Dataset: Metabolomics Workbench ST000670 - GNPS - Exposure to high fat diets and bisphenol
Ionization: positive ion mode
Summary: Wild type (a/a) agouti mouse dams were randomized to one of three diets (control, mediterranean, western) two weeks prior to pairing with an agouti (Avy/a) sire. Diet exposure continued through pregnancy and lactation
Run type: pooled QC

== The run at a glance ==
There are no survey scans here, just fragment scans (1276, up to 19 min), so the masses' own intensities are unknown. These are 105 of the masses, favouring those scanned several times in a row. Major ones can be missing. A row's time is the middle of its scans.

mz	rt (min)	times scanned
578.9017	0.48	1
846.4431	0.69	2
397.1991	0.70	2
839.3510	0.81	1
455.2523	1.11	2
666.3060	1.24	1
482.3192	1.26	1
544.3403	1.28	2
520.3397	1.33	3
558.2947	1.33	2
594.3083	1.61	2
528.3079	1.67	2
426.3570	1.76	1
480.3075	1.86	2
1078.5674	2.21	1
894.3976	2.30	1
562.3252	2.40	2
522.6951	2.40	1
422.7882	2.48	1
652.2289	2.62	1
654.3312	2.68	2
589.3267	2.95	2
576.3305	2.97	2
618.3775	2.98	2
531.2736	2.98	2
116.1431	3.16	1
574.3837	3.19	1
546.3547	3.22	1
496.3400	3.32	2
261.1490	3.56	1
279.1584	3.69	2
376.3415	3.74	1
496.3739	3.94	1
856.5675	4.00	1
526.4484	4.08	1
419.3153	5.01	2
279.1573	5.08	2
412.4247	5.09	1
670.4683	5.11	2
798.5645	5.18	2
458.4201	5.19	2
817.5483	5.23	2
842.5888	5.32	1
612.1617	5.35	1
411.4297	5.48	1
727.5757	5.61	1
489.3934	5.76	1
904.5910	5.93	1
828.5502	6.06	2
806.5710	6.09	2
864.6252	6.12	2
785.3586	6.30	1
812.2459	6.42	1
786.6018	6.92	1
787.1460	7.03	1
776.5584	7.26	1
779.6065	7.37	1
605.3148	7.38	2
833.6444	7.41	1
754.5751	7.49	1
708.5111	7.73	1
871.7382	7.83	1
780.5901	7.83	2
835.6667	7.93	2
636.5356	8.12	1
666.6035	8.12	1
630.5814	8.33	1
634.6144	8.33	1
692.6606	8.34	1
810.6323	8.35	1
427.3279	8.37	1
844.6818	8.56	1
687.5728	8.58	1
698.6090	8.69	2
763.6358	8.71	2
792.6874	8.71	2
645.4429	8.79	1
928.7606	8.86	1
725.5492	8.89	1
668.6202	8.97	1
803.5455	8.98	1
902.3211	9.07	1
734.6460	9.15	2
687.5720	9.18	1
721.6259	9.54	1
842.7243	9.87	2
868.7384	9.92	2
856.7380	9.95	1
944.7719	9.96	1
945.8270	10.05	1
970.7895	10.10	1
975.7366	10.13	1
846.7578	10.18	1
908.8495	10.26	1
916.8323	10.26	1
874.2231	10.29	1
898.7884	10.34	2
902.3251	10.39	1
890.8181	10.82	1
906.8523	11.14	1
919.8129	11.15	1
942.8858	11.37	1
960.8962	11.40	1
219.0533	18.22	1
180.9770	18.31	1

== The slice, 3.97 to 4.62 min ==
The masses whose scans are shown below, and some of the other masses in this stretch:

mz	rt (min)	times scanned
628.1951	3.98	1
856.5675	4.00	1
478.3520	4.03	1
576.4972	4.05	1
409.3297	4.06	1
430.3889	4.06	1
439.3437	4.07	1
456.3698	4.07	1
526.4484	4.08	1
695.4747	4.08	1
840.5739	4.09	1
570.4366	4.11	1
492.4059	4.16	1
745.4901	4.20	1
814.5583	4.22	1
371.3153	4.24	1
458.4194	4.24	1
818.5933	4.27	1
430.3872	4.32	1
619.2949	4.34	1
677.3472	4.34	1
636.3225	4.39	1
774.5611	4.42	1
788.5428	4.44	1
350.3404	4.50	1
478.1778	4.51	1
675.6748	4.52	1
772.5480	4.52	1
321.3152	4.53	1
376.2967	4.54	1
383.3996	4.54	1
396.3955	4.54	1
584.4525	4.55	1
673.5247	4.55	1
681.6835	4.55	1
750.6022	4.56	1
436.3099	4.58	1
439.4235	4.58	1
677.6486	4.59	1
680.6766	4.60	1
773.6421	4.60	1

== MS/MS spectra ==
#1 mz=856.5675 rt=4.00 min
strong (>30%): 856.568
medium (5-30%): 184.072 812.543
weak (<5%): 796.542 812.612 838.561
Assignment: Tentative composition C46H83NO11P+. Estimated probability 0.84. Likely class: Glycerophospholipids.
Peaks: 812.543 C44H79NO10P+ (C2H4O lost); 838.561 C46H81NO10P+ (H2O lost); 856.568 C46H83NO11P+ precursor

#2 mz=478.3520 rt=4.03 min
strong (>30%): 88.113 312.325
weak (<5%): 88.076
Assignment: Tentative composition C26H49NNaO5+. Another ion of the same compound would help confirm this. Estimated probability 0.88.
Peaks: 88.076 C4H10NO+; 88.113 C5H14N+; 312.325 C20H42NO+

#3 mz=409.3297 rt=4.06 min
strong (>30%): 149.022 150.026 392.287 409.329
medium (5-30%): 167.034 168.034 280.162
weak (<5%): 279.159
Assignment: Composition C23H46NaO4+; not identified further. Another ion of the same compound would help confirm this.

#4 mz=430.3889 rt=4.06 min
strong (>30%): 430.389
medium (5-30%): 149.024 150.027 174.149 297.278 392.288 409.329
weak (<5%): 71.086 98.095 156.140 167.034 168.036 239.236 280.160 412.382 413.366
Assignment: Composition C25H52NO4+; not identified further. A better scan would help confirm this.

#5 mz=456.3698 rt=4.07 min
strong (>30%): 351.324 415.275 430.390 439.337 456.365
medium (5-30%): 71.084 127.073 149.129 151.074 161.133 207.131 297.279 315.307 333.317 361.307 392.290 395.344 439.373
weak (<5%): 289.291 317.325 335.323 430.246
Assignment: Composition C26H50NO5+; not identified further. A better scan would help confirm this.

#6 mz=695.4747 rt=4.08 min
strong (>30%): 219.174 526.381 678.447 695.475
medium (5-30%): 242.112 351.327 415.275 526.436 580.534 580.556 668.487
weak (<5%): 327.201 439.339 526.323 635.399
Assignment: Losses from the precursor: NH3 to 678.447. Formula candidates: C38H64N4NaO6+, score 0.71; C40H63N4O6+, score 0.28. Top candidate: [M+Na]+ of C38H64N4O6. Under C38H64N4NaO6+: peaks explained: 678.447 C38H61N3NaO6+, 415.275 C26H36N2NaO+, 351.327 C23H43O2+, 219.174 C15H23O+.

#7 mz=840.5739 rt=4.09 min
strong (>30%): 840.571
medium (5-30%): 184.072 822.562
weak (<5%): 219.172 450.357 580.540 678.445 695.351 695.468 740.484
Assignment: Likely the lipid PC 38:5;O2 (C46H82NO10P, [M+H]+). Estimated probability 0.72.
Peaks: 184.072 C5H15NO4P+; 450.357 C27H48NO4+; 740.484 C40H71NO9P+; 822.562 C46H81NO9P+ (H2O lost); 840.571 C46H83NO10P+ precursor

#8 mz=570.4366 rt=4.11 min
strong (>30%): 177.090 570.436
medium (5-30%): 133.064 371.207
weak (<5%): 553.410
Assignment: Formula candidates: C32H60NO7+, score 0.61. Under C32H60NO7+: peaks explained: 371.207 C19H31O7+, 177.090 C11H13O2+, 133.064 C9H9O+.

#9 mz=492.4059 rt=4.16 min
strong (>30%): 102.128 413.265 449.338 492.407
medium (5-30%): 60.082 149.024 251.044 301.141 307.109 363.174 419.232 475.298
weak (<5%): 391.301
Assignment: Tentative composition C30H54NO4+. A better scan would help confirm this. Much of the strong signal is not assigned to this ion.

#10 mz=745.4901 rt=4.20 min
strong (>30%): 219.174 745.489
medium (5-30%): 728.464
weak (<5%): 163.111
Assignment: [M+NH4]+ of C44H61N3O6; best candidate, uncertain: CC(C)(C)c1cc(Cn2c(=O)n(Cc3cc(C(C)(C)C)c(O)c(C(C)(C)C)c3)c(=O)n(Cc3cc(C(C)(C)C)c(O)c(C(C)(C)C)c3)c2=O)ccc1O. Estimated probability 0.67. Likely class: Benzene and substituted derivatives.
Peaks: 163.111 C11H15O+; 219.174 C15H23O+; 728.464 C44H62N3O6+ (NH3 lost); 745.489 C44H65N4O6+ precursor
Structure candidates for C44H61N3O6 [M+NH4]+, most likely first: CC(C)(C)c1cc(Cn2c(=O)n(Cc3cc(C(C)(C)C)c(O)c(C(C)(C)C)c3)c(=O)n(Cc3cc(C(C)(C)C)c(O)c(C(C)(C)C)c3)c2=O)ccc1O 67%; other 33%

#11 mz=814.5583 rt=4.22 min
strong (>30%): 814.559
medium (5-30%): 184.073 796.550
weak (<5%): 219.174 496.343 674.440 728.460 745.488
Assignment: Tentative composition C44H81NO10P+. Estimated probability 0.83. Likely class: Glycerophospholipids.
Peaks: 184.073 C5H15NO4P+; 219.174 C15H23O+; 674.440 C35H65NO9P+; 745.488 C39H72NO10P+•; 796.550 C44H79NO9P+ (H2O lost); 814.559 C44H81NO10P+ precursor

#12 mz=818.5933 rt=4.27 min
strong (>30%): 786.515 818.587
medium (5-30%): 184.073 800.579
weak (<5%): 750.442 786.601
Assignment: Tentative composition C44H85NO10P+.

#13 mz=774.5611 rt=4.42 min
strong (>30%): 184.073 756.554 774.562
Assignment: Tentatively the lipid PC 34:2;O (C42H80NO9P, [M+H]+). A better scan would help confirm this. Estimated probability 0.69.
Peaks: 184.073 C5H15NO4P+; 756.554 C42H79NO8P+ (H2O lost); 774.562 C42H81NO9P+ precursor

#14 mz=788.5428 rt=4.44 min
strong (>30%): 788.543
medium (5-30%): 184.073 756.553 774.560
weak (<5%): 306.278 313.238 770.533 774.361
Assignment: Tentatively the lipid PS 36:2 (C42H78NO10P, [M+H]+).

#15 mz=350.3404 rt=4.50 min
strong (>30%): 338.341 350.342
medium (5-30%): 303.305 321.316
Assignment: Tentative composition C23H44NO+. Estimated probability 0.64.
Peaks: 303.305 C22H39+ (CH5NO lost); 321.316 C22H41O+ (CH3N lost); 350.342 C23H44NO+ precursor

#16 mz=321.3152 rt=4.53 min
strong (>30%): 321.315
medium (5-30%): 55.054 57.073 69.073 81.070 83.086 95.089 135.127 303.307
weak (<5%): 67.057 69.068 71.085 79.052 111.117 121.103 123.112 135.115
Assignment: Composition C22H41O+; not identified further. A better scan would help confirm this.

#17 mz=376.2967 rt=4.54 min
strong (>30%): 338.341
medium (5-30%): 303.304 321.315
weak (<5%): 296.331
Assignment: Tentative composition C22H43KNO+. Another ion of the same compound would help confirm this. Much of the strong signal is not assigned to this ion.

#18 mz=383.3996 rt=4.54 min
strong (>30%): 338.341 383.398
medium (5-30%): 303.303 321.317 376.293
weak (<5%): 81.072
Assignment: Losses from the precursor: C2H7N to 338.341. Formula candidates: C24H51N2O+, score 0.12.

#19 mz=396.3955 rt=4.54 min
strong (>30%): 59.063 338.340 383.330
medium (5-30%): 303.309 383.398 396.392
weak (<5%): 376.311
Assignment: Tentative composition C24H50N3O+. Another ion of the same compound would help confirm this. Much of the strong signal is not assigned to this ion.

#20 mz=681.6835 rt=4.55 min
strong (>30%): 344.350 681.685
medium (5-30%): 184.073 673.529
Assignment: Formula candidates: C43H89N2O3+, score 0.24.

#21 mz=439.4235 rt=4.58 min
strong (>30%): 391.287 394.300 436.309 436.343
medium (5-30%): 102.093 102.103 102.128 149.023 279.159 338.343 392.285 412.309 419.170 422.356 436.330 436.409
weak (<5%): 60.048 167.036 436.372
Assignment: By mass alone: 102.128 C6H16N+, 102.103 C4H12N3+.

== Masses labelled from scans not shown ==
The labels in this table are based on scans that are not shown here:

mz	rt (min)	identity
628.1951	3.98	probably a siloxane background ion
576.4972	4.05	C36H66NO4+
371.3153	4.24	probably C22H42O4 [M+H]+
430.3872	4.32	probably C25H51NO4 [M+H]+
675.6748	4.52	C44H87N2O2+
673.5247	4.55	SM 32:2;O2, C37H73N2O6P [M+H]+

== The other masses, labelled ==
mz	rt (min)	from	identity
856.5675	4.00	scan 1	tentatively C46H83NO11P+
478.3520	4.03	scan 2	tentatively C26H49NNaO5+
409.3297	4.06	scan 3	probably C23H46NaO4+
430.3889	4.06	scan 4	probably C25H52NO4+
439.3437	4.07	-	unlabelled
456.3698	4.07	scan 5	probably C26H50NO5+
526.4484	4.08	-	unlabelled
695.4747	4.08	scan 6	unlabelled
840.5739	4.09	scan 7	likely PC 38:5;O2, C46H82NO10P [M+H]+
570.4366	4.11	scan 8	unlabelled
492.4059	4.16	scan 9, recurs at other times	tentatively C30H54NO4+ (the spectrum may be mixed) (perhaps background, or a peak's tail)
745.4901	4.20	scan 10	tentatively CC(C)(C)c1cc(Cn2c(=O)n(Cc3cc(C(C)(C)C)c(O)c(C(C)(C)C)c3)c(=O)n(Cc3cc(C(C)(C)C)c(O)c(C(C)(C)C)c3)c2=O)ccc1O, C44H61N3O6 [M+NH4]+, usually a lab contaminant
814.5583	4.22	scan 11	tentatively C44H81NO10P+
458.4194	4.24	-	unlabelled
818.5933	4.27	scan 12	tentatively C44H85NO10P+
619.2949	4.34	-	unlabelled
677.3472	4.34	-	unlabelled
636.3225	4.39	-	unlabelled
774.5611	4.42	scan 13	tentatively PC 34:2;O, C42H80NO9P [M+H]+
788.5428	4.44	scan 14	tentatively PS 36:2, C42H78NO10P [M+H]+
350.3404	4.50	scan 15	tentatively C23H44NO+
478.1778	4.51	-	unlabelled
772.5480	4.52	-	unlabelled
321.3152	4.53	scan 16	probably C22H41O+
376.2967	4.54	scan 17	tentatively C22H43KNO+ (the spectrum may be mixed)
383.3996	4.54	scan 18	unlabelled
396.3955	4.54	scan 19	tentatively C24H50N3O+ (the spectrum may be mixed)
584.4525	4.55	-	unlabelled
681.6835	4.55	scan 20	unlabelled
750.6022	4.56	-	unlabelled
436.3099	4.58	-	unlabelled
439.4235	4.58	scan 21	unlabelled
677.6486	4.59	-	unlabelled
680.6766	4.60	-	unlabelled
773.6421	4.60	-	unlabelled